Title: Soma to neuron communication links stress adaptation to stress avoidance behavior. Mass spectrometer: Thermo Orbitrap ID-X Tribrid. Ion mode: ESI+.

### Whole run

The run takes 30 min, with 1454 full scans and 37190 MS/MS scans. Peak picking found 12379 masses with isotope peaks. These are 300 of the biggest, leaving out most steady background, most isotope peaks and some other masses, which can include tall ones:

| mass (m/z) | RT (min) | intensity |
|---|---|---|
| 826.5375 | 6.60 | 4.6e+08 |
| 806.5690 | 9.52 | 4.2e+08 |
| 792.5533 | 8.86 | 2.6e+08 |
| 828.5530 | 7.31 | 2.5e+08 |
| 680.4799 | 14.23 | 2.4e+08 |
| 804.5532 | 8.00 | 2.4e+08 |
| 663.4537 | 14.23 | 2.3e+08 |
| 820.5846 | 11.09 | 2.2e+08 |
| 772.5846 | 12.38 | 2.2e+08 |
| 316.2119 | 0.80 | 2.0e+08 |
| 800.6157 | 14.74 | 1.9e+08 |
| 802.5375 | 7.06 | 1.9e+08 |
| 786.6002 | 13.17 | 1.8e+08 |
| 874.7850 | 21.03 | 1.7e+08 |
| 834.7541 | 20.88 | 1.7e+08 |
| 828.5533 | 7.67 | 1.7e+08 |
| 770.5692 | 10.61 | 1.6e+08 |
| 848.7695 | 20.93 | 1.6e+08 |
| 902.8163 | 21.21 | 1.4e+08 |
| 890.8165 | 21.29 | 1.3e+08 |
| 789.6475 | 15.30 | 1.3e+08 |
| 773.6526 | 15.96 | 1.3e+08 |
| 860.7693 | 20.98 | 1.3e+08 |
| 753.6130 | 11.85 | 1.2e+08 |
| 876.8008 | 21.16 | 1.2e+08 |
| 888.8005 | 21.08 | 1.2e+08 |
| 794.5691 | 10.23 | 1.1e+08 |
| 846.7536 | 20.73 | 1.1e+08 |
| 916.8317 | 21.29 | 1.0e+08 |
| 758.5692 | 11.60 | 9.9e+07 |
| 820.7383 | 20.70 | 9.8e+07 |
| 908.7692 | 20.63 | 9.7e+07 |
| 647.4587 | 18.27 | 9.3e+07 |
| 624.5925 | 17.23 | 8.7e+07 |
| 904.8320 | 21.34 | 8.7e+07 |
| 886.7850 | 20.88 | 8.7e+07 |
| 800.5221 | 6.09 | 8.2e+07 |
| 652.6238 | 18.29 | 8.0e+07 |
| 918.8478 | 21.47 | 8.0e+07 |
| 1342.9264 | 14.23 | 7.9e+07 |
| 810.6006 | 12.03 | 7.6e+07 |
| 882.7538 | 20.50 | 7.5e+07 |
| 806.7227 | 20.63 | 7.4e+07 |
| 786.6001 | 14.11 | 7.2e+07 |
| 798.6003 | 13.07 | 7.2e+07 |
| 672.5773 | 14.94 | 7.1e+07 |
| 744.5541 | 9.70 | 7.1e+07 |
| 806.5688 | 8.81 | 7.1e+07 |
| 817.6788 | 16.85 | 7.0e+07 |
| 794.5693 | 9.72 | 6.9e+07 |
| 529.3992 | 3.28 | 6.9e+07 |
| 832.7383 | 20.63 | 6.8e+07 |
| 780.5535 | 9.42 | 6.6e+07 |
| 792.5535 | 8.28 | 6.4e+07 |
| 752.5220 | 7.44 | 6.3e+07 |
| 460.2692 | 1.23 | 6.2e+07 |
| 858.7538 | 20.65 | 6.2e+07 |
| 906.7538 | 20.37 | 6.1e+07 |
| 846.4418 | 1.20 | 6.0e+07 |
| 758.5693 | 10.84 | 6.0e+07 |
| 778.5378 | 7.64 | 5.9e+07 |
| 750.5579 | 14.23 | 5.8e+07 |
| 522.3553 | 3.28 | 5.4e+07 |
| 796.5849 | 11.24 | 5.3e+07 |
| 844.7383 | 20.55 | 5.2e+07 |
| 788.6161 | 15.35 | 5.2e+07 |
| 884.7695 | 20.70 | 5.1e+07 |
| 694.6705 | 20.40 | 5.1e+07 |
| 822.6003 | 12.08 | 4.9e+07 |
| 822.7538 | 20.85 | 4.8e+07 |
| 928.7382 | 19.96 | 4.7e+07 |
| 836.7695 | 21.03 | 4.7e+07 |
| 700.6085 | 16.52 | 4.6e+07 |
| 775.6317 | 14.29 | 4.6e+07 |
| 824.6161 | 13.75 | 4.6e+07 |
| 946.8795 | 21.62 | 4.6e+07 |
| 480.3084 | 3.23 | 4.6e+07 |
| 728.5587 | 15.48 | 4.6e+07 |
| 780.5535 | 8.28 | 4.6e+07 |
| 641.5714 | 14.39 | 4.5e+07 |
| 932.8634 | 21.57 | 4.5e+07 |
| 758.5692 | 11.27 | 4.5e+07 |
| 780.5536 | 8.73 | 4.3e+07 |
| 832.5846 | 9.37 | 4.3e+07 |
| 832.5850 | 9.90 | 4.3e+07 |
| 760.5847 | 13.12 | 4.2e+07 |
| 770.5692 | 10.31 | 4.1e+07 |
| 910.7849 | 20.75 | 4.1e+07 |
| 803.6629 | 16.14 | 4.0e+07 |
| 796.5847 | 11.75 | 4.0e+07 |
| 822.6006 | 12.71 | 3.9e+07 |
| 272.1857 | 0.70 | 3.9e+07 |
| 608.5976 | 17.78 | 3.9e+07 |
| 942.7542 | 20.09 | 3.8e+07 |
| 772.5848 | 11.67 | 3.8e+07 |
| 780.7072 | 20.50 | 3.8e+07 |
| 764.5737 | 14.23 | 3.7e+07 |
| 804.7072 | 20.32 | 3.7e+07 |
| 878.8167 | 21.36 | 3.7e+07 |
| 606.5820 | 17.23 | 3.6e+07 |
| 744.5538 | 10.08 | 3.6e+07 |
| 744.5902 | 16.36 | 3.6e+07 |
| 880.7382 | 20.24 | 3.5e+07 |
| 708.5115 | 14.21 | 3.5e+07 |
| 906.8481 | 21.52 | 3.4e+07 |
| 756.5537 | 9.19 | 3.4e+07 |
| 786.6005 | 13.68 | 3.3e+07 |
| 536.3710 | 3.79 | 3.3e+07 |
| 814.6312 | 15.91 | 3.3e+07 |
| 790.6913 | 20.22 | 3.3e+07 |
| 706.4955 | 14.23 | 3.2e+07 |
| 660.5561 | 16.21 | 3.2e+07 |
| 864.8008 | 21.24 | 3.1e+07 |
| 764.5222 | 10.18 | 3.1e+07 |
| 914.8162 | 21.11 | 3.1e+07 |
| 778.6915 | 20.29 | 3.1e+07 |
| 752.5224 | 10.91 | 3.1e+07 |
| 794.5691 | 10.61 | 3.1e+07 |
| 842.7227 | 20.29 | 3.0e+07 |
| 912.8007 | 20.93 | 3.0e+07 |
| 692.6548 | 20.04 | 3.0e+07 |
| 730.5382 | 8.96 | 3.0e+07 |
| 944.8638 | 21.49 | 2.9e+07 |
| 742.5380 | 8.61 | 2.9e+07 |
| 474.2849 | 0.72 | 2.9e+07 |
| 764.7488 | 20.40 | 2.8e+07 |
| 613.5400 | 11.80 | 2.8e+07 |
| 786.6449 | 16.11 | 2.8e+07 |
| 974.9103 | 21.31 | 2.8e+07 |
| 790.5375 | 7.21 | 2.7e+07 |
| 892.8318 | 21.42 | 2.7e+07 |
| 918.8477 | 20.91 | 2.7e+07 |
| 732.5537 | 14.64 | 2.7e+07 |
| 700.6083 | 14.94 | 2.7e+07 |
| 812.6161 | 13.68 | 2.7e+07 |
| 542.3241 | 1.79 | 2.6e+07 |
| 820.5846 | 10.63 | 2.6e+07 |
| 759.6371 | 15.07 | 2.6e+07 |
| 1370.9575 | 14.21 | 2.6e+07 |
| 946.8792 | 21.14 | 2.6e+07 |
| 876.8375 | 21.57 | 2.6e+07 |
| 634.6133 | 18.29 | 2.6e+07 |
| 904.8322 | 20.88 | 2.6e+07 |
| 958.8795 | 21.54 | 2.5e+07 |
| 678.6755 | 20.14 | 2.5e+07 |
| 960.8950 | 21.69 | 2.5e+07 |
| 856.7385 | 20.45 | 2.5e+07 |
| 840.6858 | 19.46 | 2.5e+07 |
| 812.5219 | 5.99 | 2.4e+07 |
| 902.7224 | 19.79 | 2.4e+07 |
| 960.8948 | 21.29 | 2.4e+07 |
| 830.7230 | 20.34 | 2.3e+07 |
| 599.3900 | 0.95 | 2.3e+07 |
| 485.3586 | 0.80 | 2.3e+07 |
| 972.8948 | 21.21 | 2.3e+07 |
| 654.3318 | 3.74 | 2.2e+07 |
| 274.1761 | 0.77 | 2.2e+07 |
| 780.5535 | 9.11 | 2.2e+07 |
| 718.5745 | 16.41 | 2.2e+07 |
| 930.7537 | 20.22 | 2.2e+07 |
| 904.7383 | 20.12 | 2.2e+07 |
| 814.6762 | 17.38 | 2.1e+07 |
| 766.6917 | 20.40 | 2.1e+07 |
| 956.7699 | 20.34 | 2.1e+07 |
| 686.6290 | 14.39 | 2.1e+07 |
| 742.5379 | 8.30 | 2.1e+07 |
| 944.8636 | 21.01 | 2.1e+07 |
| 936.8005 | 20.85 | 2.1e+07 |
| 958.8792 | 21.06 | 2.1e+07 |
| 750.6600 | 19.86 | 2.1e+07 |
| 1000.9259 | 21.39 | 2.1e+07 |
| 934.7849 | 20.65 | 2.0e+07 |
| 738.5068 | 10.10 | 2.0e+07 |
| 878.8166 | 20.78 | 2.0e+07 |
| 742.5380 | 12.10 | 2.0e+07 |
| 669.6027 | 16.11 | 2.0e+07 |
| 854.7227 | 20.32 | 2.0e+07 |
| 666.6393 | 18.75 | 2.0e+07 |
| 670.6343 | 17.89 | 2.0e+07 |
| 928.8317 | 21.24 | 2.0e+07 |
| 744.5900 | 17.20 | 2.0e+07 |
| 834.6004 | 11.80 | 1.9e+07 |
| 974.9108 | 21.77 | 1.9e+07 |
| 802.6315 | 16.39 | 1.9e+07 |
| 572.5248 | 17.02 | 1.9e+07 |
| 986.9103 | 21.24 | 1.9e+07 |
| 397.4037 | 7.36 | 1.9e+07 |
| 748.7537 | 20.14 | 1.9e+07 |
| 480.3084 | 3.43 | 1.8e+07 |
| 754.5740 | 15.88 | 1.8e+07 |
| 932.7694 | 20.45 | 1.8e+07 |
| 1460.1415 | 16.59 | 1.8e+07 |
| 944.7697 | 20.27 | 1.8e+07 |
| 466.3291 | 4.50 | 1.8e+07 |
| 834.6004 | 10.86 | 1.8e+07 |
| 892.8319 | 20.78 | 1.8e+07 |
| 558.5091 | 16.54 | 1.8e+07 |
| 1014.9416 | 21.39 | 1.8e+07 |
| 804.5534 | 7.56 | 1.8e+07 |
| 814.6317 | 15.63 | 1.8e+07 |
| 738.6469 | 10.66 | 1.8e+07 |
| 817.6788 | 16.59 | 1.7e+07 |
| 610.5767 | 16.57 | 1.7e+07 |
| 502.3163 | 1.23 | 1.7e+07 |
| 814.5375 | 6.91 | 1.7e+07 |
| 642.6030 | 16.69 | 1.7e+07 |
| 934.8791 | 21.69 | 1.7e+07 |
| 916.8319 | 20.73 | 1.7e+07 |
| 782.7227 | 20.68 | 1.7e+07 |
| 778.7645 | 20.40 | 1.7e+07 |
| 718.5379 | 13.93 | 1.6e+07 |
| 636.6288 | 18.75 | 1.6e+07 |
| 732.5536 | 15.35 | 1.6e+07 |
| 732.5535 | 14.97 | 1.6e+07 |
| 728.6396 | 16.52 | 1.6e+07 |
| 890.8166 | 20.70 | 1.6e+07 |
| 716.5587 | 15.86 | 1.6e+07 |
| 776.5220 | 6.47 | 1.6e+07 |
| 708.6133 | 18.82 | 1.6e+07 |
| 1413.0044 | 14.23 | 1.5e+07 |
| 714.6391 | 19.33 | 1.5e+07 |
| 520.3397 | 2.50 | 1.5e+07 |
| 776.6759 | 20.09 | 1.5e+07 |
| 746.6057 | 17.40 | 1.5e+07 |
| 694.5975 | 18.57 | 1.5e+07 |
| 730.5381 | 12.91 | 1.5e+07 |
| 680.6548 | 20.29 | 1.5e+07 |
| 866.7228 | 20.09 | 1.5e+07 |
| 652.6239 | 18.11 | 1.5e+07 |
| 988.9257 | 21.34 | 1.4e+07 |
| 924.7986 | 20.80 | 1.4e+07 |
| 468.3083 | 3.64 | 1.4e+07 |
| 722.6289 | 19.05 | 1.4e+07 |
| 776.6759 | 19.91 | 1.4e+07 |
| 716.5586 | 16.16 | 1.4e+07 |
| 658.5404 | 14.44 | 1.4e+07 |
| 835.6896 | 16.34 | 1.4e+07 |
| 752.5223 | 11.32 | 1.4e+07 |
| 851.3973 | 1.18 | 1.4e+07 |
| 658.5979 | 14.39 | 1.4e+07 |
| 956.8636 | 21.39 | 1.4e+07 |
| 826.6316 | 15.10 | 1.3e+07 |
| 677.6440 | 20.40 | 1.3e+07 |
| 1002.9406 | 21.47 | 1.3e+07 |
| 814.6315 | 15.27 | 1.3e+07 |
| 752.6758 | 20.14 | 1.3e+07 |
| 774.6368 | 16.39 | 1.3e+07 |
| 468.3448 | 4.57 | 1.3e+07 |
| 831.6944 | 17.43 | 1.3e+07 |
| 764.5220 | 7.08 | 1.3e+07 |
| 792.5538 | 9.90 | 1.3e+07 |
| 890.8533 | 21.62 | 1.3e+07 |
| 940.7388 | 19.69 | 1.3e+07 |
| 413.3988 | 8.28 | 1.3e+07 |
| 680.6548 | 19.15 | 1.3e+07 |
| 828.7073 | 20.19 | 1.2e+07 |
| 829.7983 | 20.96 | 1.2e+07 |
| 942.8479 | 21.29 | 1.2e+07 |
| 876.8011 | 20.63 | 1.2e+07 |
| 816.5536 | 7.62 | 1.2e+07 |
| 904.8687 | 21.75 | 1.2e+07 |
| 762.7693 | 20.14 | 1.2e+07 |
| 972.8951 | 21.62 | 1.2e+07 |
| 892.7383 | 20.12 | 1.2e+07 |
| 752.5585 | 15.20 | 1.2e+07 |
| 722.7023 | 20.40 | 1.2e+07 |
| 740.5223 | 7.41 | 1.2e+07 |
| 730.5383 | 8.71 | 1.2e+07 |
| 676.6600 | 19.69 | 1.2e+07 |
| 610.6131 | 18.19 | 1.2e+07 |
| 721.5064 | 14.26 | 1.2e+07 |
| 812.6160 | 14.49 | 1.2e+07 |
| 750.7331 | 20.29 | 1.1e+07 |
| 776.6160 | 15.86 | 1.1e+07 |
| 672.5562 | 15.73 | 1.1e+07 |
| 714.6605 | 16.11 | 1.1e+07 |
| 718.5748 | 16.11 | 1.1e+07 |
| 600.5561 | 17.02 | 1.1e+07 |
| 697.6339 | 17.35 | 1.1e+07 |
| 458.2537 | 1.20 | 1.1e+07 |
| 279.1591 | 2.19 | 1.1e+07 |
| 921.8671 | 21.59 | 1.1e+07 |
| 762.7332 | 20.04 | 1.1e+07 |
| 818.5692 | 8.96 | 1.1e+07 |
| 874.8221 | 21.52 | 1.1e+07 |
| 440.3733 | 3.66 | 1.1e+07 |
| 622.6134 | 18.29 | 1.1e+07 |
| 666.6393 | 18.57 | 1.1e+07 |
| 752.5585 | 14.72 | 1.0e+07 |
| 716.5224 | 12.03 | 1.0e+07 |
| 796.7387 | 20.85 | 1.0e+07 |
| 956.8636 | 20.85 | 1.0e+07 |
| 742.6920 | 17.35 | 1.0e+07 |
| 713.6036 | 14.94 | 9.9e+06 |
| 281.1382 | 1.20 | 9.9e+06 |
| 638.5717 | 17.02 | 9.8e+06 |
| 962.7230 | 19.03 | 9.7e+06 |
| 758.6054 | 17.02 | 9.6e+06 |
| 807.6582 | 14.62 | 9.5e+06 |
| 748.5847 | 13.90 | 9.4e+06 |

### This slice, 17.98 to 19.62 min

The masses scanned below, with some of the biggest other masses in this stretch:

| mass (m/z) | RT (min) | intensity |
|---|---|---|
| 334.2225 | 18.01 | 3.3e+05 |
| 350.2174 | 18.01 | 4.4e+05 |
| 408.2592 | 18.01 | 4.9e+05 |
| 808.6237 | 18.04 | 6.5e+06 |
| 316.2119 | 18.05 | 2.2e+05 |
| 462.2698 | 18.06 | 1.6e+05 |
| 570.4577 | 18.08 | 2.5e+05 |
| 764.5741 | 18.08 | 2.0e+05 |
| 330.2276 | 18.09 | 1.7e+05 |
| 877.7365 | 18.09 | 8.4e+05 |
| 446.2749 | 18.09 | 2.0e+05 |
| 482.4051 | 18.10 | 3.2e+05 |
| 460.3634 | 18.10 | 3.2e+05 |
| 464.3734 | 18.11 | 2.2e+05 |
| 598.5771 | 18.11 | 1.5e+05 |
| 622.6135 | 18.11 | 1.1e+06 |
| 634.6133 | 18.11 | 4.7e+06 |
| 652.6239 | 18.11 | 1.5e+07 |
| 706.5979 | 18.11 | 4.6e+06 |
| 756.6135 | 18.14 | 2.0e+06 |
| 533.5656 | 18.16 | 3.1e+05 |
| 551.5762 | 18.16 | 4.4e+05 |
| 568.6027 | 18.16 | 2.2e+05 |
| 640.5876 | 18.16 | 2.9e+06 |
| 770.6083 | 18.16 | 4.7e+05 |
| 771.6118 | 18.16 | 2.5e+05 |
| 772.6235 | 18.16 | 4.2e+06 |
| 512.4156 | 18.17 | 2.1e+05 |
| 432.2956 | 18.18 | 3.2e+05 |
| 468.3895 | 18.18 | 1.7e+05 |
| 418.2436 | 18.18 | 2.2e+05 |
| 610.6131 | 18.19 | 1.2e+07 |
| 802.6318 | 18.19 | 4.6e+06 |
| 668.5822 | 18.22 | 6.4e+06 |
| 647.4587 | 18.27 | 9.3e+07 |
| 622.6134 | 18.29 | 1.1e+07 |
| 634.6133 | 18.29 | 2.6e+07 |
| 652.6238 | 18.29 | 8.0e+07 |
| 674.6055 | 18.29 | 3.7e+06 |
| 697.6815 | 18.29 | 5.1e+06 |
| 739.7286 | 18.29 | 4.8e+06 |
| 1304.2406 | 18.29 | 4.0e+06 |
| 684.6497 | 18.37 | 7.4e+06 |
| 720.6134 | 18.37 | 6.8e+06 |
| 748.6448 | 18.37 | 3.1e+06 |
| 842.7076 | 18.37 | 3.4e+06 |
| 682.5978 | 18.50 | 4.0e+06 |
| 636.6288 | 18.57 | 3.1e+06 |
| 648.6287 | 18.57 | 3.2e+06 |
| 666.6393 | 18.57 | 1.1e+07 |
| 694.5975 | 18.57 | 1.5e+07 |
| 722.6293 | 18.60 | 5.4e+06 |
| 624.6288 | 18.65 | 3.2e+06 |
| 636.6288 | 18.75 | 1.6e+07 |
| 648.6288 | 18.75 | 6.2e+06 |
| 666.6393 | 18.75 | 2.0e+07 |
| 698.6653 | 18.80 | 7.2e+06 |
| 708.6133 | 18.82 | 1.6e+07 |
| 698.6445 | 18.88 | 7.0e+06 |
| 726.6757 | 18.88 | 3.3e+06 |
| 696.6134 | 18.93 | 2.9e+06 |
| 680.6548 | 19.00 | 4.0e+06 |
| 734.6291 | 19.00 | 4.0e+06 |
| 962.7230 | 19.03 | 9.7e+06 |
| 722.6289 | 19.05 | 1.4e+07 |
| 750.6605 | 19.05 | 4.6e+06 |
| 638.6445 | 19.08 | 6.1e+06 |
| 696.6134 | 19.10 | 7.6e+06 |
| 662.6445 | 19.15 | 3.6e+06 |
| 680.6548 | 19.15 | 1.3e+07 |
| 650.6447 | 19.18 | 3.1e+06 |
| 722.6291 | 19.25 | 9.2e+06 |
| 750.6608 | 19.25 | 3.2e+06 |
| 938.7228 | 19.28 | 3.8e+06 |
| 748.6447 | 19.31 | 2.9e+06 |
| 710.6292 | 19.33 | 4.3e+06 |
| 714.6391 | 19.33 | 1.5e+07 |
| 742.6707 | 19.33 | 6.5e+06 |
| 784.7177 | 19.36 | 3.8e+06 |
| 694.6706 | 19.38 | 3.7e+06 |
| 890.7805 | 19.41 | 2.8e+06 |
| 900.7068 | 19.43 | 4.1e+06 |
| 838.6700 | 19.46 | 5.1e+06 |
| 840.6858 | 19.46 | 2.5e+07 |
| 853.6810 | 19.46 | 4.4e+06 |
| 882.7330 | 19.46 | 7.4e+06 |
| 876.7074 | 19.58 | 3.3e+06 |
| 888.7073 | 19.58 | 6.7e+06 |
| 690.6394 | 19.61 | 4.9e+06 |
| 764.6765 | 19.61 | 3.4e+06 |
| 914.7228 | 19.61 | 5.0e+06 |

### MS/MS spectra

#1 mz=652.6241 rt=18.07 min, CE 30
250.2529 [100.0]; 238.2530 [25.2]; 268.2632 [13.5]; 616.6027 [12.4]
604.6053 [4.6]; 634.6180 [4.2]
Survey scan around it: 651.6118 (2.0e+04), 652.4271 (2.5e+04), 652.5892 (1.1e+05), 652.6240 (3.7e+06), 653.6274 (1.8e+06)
The ion is C41H82NO4+. Confidence 1.00. Class: Sphingolipids.
Peak formulas, by exact mass: 238.2530 C16H32N+; 250.2529 C17H32N+; 268.2632 C17H34NO+; 616.6027 C41H78NO2+ (loss of 2 H2O)

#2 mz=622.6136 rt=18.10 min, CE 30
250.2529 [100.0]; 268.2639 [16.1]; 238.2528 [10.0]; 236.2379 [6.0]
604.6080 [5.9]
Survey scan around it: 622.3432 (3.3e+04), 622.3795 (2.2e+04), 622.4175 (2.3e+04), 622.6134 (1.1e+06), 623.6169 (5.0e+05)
Ion C40H80NO3+, likely [M+H]+ of C40H79NO3; structure open. Confidence 0.99. Class: Sphingolipids.
Peak formulas, by exact mass: 236.2379 C16H30N+; 238.2528 C16H32N+; 250.2529 C17H32N+; 268.2639 C17H34NO+

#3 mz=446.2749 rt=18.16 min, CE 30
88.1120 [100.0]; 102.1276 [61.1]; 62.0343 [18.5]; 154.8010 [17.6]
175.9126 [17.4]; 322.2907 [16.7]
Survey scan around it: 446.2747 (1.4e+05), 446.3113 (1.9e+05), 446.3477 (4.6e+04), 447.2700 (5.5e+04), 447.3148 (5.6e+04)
Fragments with one fitting formula: 102.1276 C6H16N+, 88.1120 C5H14N+. Formula: undetermined. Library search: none. The spectrum may be mixed.

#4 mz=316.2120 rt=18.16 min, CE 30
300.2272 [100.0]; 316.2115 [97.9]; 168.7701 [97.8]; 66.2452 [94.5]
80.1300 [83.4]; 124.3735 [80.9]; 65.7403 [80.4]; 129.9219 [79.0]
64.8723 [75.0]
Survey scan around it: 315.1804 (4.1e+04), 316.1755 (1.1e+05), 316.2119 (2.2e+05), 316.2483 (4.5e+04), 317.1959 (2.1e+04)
Best ion formula, uncertain: C16H30NO5+. This scan alone may not settle the call. Much of the strong signal is not assigned to this ion.

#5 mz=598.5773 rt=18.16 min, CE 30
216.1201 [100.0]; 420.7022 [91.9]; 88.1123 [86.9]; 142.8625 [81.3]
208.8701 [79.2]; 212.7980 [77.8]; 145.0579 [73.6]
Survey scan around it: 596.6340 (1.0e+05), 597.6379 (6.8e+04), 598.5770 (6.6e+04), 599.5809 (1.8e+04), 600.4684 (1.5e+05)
Best ion formula, uncertain: C37H76NO4+. This scan alone may not settle the call. Much of the strong signal is not assigned to this ion.

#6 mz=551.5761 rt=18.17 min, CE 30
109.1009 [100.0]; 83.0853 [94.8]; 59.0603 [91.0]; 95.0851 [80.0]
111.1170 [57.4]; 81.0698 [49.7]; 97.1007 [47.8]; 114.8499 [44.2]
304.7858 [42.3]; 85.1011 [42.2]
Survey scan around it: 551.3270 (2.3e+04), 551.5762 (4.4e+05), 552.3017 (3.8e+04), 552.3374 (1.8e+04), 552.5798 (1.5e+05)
Best ion formula, uncertain: C37H75O2+. Confidence 0.62.
Peak formulas, by exact mass: 81.0698 C6H9+; 83.0853 C6H11+; 85.1011 C6H13+; 95.0851 C7H11+; 97.1007 C7H13+; 109.1009 C8H13+; 111.1170 C8H15+

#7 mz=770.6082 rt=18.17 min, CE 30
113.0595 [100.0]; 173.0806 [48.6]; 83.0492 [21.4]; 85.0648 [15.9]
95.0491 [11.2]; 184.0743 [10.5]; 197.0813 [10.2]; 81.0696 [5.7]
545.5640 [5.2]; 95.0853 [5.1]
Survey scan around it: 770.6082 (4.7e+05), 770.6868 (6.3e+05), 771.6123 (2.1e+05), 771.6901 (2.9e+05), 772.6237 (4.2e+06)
Fragments with one fitting formula: 173.0806 C8H13O4+, 113.0595 C6H9O2+, 95.0853 C7H11+, 95.0491 C6H7O+, 85.0648 C5H9O+, 83.0492 C5H7O+, 81.0696 C6H9+. Formula: undetermined. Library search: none. The spectrum may be mixed.

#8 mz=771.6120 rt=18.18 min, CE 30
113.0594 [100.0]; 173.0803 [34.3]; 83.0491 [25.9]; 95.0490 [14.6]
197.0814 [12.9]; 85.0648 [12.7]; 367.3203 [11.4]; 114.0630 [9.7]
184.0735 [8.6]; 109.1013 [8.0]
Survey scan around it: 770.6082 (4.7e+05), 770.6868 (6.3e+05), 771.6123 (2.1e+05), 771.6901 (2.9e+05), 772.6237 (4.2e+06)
Fragments with one fitting formula: 173.0803 C8H13O4+, 113.0594 C6H9O2+, 109.1013 C8H13+, 95.0490 C6H7O+, 85.0648 C5H9O+, 83.0491 C5H7O+. Formula: undetermined. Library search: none. The spectrum may be mixed.

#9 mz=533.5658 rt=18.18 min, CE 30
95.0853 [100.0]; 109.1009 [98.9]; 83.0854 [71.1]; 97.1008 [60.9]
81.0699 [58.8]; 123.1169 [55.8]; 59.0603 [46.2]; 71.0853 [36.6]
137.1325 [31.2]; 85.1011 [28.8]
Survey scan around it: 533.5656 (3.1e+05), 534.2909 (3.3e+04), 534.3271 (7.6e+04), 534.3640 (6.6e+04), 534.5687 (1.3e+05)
Level 4: C37H72O | [M+H]+.
Peak formulas, by exact mass: 71.0853 C5H11+; 81.0699 C6H9+; 83.0854 C6H11+; 85.1011 C6H13+; 95.0853 C7H11+; 97.1008 C7H13+; 109.1009 C8H13+; 123.1169 C9H15+; 137.1325 C10H17+

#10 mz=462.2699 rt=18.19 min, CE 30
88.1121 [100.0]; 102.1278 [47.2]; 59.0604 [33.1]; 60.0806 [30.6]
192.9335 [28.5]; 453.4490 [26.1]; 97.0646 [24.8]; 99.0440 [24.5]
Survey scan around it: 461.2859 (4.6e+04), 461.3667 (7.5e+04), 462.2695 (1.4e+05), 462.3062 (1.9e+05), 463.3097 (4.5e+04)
Fragments with one fitting formula: 102.1278 C6H16N+, 99.0440 C5H7O2+, 97.0646 C6H9O+, 88.1121 C5H14N+, 60.0806 C3H10N+, 59.0604 C2H7N2+. Formula: undetermined. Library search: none. The spectrum may be mixed.

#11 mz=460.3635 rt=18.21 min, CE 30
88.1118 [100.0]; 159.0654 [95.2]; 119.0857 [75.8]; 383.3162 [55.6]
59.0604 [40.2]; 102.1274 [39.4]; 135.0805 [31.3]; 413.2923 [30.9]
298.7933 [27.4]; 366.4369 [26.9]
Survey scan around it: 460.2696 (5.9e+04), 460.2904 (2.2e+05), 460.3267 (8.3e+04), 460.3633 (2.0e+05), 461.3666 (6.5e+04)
Best ion formula, uncertain: C25H50NO6+. Confidence 0.80. The spectrum may be mixed.
Peak formulas, by exact mass: 119.0857 C9H11+; 135.0805 C9H11O+; 159.0654 C7H11O4+

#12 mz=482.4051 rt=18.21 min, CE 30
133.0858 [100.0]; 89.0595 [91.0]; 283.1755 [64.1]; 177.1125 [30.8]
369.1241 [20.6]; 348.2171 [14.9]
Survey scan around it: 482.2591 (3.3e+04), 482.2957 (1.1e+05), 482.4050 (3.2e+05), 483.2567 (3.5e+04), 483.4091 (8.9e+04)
Ion C25H56NO7+, likely [M+NH4]+ of C25H52O7; structure open. Confidence 0.92. Class: Organooxygen compounds.
Candidates for C25H52O7 [M+NH4]+, with the chance of each: CCCCCCCCCCCCCOCCOCCOCCOCCOCCOCCO 0.28; CCCCCCCCCCCC(C)OCCOCCOCCOCCOCCOCCO (in silico) 0.06; other 0.66
Peak formulas, by exact mass: 283.1755 C12H27O7+

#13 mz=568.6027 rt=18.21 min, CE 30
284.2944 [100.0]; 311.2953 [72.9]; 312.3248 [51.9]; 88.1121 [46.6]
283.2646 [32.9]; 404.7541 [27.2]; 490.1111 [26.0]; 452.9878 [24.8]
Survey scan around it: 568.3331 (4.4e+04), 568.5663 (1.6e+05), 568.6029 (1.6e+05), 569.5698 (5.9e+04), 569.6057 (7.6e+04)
The ion is C37H78NO2+. Confidence 0.91.
Peak formulas, by exact mass: 284.2944 C18H38NO+; 312.3248 C20H42NO+

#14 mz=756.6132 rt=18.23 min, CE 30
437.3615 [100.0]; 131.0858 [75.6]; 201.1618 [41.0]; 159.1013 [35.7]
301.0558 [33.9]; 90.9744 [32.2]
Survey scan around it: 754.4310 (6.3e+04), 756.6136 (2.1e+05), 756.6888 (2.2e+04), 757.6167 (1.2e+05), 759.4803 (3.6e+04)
Best ion formula, uncertain: C47H82NO6+. This scan alone may not settle the call. Confidence 0.71.
Peak formulas, by exact mass: 131.0858 C10H11+; 159.1013 C8H15O3+; 437.3615 C27H49O4+

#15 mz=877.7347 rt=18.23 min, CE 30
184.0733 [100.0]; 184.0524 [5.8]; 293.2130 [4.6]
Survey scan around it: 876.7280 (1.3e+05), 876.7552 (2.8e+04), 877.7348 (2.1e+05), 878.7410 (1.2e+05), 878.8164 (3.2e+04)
The ion is C49H102N2O8P+. This scan alone may not settle the call. Confidence 0.95.
Peak formulas, by exact mass: 184.0733 C5H15NO4P+

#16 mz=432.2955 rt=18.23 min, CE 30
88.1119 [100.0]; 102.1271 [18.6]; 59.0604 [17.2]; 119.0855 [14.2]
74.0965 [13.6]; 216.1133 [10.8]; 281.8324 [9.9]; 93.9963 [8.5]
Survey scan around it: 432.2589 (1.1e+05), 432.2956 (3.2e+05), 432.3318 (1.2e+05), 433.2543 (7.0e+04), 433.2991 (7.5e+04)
Best ion formula, uncertain: C22H42NO7+. Confidence 0.72. The spectrum may be mixed.
Candidates for C22H38O7 [M+NH4]+, with the chance of each: Ascorbyl palmitate, CCCCCCCCCCCCCCCC(=O)OCC(O)C1OC(=O)C(O)=C1O 0.14; other 0.86
Peak formulas, by exact mass: 74.0965 C4H12N+; 88.1119 C5H14N+; 102.1271 C6H16N+; 119.0855 C9H11+; 216.1133 C14H16O2+•

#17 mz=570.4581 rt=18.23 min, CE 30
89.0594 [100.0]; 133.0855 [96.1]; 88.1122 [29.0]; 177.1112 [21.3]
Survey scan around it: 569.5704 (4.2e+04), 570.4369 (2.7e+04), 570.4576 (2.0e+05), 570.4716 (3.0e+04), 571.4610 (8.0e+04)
The ion is C29H64NO9+. Confidence 0.95. Class: Organooxygen compounds. This scan alone may not settle the call.
Peak formulas, by exact mass: 89.0594 C4H9O2+; 133.0855 C6H13O3+; 177.1112 C8H17O4+

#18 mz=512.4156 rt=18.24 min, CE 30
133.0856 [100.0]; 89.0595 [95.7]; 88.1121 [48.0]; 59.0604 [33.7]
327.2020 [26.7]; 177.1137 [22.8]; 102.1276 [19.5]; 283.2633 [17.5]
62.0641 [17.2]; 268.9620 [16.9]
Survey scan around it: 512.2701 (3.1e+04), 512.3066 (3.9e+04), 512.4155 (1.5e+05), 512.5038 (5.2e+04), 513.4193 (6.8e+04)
The ion is C26H58NO8+. Confidence 0.99. Class: Organooxygen compounds.
Peak formulas, by exact mass: 89.0595 C4H9O2+; 133.0856 C6H13O3+; 177.1137 C11H15NO+•

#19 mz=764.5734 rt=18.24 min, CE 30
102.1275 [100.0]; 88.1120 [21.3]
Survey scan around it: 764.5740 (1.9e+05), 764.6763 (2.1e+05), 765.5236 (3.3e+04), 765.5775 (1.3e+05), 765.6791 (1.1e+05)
Fragments with one fitting formula: 102.1275 C6H16N+, 88.1120 C5H14N+. Formula: undetermined. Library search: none. The spectrum may be mixed.

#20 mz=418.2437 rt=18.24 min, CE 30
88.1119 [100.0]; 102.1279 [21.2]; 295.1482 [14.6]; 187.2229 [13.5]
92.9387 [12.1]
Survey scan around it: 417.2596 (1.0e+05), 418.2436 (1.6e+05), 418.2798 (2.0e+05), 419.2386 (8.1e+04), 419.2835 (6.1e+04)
Fragments with one fitting formula: 102.1279 C6H16N+, 88.1119 C5H14N+. Formula candidates: C20H36NO8+ 0.56. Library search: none. The spectrum may be mixed.

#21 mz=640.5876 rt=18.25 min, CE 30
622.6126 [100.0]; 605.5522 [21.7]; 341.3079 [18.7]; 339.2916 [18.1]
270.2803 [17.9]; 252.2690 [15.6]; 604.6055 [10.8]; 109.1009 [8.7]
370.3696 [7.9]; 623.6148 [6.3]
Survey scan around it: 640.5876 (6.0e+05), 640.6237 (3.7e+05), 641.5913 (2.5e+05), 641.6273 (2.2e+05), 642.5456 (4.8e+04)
The ion is C39H78NO5+. This scan alone may not settle the call. Much of the strong signal is not assigned to this ion.

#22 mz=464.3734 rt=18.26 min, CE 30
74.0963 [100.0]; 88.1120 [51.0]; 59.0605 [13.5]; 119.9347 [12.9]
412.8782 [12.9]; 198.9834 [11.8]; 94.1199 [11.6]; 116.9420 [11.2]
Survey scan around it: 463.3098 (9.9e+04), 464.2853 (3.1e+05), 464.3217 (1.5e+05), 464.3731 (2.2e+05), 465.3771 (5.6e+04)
The ion is C28H50NO4+. This scan alone may not settle the call. Confidence 0.96. The spectrum may be mixed.
Peak formulas, by exact mass: 74.0963 C4H12N+; 88.1120 C5H14N+

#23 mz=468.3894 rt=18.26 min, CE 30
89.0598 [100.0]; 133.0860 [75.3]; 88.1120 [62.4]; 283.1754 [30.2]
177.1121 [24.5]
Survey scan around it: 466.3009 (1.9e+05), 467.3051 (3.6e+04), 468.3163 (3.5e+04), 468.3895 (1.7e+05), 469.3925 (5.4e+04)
Best ion formula, uncertain: C24H54NO7+. Confidence 0.54.
Peak formulas, by exact mass: 283.1754 C12H27O7+

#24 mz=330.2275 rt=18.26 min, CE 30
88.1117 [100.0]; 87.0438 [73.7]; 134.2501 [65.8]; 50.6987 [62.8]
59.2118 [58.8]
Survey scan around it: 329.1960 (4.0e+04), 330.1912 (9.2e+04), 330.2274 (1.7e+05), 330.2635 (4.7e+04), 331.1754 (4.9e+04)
The ion is C17H32NO5+. This scan alone may not settle the call. Much of the strong signal is not assigned to this ion.

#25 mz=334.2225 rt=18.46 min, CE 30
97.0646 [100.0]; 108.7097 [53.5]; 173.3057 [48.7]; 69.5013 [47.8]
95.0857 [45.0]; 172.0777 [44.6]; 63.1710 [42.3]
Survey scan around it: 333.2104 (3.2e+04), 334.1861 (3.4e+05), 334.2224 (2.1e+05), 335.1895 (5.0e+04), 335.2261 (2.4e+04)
Best ion formula, uncertain: C16H32NO6+. This scan alone may not settle the call. Much of the strong signal is not assigned to this ion. The spectrum may be mixed.

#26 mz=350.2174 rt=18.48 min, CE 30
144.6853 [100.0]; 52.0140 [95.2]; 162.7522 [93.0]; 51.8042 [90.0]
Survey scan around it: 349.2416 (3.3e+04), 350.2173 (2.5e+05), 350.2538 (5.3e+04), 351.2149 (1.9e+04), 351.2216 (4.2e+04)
The ion is C16H32NO7+. This scan alone may not settle the call. Much of the strong signal is not assigned to this ion.

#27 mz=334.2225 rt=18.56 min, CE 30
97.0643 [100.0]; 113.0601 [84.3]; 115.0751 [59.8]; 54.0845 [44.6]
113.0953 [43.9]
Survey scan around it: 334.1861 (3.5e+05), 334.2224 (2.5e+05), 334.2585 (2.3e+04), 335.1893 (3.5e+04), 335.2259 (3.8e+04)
The ion is C16H32NO6+. Confidence 0.90.
Peak formulas, by exact mass: 97.0643 C6H9O+; 113.0601 C6H9O2+; 113.0953 C7H13O+; 115.0751 C6H11O2+

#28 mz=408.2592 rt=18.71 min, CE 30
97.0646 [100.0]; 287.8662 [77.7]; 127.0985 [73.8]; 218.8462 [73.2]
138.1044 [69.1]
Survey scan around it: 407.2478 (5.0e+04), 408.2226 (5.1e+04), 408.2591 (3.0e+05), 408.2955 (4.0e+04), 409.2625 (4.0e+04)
Best ion formula, uncertain: C19H38NO8+. This scan alone may not settle the call. Confidence 0.87.
Peak formulas, by exact mass: 97.0646 C6H9O+

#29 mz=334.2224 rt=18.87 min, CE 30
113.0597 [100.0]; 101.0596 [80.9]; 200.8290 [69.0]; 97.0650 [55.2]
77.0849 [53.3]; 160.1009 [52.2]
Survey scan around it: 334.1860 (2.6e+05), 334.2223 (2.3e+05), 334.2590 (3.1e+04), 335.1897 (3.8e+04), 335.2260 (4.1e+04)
The ion is C16H32NO6+. This scan alone may not settle the call. Confidence 0.94. The spectrum may be mixed.
Peak formulas, by exact mass: 97.0650 C6H9O+; 101.0596 C5H9O2+; 113.0597 C6H9O2+

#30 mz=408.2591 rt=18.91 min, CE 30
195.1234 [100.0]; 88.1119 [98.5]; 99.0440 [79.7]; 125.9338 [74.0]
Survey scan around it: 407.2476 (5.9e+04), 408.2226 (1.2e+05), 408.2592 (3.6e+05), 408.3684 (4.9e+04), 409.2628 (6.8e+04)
Best ion formula, uncertain: C19H38NO8+. This scan alone may not settle the call. Confidence 0.71.
Peak formulas, by exact mass: 88.1119 C5H14N+; 99.0440 C5H7O2+

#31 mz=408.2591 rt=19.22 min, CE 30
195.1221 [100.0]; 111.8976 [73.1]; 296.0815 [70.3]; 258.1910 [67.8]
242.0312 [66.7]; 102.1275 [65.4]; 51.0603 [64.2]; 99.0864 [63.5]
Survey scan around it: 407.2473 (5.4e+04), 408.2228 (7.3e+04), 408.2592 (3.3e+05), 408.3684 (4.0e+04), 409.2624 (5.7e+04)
Best ion formula, uncertain: C19H38NO8+. This scan alone may not settle the call. Much of the strong signal is not assigned to this ion.

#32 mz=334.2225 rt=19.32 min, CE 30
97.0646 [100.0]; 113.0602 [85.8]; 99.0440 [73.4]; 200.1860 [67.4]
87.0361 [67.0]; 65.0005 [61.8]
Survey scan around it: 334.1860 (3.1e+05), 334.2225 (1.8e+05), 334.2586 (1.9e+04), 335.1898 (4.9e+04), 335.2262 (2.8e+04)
The ion is C16H32NO6+. This scan alone may not settle the call. Confidence 0.93. The spectrum may be mixed.
Peak formulas, by exact mass: 97.0646 C6H9O+; 99.0440 C5H7O2+; 113.0602 C6H9O2+

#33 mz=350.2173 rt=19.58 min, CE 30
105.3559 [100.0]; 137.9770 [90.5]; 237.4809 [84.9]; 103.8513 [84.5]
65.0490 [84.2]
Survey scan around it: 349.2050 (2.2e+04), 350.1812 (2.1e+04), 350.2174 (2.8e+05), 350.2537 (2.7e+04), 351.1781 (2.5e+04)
Best ion formula, uncertain: C16H32NO7+. Another ion of the same compound would help confirm this. Much of the strong signal is not assigned to this ion.

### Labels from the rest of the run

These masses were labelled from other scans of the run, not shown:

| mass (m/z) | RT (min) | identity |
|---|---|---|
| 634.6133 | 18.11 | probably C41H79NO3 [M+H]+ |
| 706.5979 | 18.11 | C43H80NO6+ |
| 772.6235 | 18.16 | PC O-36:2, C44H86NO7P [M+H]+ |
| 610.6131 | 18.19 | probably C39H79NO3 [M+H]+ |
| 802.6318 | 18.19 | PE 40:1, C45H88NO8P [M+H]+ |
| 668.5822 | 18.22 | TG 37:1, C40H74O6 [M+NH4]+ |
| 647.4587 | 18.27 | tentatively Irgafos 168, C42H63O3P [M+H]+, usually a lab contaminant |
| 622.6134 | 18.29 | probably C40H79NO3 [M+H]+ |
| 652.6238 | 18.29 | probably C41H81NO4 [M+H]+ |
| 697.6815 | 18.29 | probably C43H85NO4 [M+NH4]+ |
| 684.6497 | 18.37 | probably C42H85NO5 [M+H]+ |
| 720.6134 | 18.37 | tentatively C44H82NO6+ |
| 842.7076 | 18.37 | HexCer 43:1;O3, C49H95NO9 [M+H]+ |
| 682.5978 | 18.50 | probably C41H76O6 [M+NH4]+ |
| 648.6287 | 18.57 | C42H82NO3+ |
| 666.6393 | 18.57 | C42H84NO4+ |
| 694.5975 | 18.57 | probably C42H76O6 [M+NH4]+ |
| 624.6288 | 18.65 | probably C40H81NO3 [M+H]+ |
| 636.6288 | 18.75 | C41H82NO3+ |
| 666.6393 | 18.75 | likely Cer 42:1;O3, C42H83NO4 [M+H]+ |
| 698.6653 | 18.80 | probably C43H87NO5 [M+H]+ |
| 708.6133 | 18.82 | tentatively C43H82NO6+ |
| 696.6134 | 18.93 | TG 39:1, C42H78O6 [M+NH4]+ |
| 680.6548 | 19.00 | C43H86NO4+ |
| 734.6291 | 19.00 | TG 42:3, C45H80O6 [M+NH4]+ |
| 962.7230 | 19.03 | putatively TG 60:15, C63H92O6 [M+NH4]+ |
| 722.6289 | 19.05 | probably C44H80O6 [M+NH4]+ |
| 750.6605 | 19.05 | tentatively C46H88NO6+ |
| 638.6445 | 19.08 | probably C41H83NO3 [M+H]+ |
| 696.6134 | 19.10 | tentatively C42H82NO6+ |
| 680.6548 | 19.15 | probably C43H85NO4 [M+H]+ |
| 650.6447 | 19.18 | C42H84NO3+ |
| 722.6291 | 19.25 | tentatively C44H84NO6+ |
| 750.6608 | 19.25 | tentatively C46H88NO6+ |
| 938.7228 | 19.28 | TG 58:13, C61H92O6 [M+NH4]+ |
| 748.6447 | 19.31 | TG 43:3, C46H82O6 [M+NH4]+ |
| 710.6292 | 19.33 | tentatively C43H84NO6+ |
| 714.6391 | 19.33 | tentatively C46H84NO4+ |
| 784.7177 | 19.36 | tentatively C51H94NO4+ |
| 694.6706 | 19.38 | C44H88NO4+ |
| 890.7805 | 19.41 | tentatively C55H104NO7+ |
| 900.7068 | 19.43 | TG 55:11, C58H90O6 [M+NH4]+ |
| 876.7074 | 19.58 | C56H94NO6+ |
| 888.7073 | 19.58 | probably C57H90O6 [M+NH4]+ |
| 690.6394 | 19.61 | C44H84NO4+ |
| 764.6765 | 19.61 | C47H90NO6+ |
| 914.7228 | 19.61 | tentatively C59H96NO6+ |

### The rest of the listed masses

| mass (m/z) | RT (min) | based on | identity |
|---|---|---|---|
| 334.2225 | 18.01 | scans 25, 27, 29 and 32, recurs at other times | tentatively C16H32NO6+ (the spectrum may be mixed) (perhaps background, or a peak's tail) |
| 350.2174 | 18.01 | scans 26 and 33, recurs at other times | probably C16H32NO7+ (the spectrum may be mixed) (perhaps background, or a peak's tail) |
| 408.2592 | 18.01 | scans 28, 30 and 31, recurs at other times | tentatively C19H38NO8+ (perhaps background, or a peak's tail) |
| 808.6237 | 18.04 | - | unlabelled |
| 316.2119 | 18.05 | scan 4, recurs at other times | tentatively C16H30NO5+ (the spectrum may be mixed) (perhaps background, or a peak's tail) |
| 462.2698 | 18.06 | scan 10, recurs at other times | unlabelled (perhaps background, or a peak's tail) |
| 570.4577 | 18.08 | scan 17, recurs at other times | probably C29H64NO9+ (perhaps background, or a peak's tail) |
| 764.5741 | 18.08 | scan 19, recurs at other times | unlabelled (perhaps background, or a peak's tail) |
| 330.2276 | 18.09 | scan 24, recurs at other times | probably C17H32NO5+ (the spectrum may be mixed) (perhaps background, or a peak's tail) |
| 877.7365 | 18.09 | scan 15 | probably C49H102N2O8P+ |
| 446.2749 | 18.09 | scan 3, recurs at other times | unlabelled (perhaps background, or a peak's tail) |
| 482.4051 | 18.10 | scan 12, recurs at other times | probably C25H52O7 [M+NH4]+ (perhaps background, or a peak's tail) |
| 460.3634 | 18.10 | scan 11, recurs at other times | tentatively C25H50NO6+ (the spectrum may be mixed) (perhaps background, or a peak's tail) |
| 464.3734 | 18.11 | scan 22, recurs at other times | probably C28H50NO4+ (the spectrum may be mixed) (perhaps background, or a peak's tail) |
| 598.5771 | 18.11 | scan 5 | tentatively C37H76NO4+ (the spectrum may be mixed) |
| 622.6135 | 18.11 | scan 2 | probably C40H79NO3 [M+H]+ |
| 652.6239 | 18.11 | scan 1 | C41H82NO4+ |
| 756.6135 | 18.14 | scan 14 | tentatively C47H82NO6+ |
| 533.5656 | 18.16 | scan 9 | probably C37H72O [M+H]+ |
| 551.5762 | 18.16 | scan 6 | tentatively C37H75O2+ |
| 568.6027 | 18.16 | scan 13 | C37H78NO2+ |
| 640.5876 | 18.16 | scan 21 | probably C39H78NO5+ (the spectrum may be mixed) |
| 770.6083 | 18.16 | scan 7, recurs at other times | unlabelled (perhaps background, or a peak's tail) |
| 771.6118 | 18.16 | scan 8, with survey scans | probably an isotope peak of 770.6083 |
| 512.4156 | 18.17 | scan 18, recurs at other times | C26H58NO8+ (perhaps background, or a peak's tail) |
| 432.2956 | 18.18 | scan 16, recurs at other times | tentatively C22H42NO7+ (the spectrum may be mixed) (perhaps background, or a peak's tail) |
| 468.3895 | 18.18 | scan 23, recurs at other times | tentatively C24H54NO7+ (perhaps background, or a peak's tail) |
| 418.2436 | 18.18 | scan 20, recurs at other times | unlabelled (perhaps background, or a peak's tail) |
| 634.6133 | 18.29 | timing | probably [M+H-H2O]+ of the molecule that gives 652.6238 (C41H81NO4) |
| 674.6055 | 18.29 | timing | probably [M+Na]+ of the molecule that gives 652.6238 (C41H81NO4) |
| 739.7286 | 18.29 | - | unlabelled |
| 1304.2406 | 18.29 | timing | probably [2M+H]+ of the molecule that gives 652.6238 (C41H81NO4) |
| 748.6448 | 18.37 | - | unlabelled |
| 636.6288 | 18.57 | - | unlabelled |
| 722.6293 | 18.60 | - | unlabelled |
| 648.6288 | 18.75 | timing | probably [M+H-H2O]+ of the molecule that gives 666.6393 (likely Cer 42:1;O3) |
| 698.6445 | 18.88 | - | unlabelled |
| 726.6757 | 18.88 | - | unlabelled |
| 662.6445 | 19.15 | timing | probably [M+H-H2O]+ of the molecule that gives 680.6548 (C43H85NO4) |
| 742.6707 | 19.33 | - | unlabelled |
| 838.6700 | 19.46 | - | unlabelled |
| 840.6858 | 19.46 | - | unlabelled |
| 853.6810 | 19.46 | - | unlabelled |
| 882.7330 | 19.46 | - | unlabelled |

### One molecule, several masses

- At 18.29 min, 4 masses probably come from one molecule, C41H81NO4: 652.6238 [M+H]+, 674.6055 [M+Na]+, 634.6133 [M+H-H2O]+ and 1304.2406 [2M+H]+.
- At 18.75 min, 2 masses probably come from one molecule, likely Cer 42:1;O3 (C42H83NO4): 666.6393 [M+H]+ and 648.6288 [M+H-H2O]+.
- At 19.15 min, 2 masses probably come from one molecule, C43H85NO4: 680.6548 [M+H]+ and 662.6445 [M+H-H2O]+.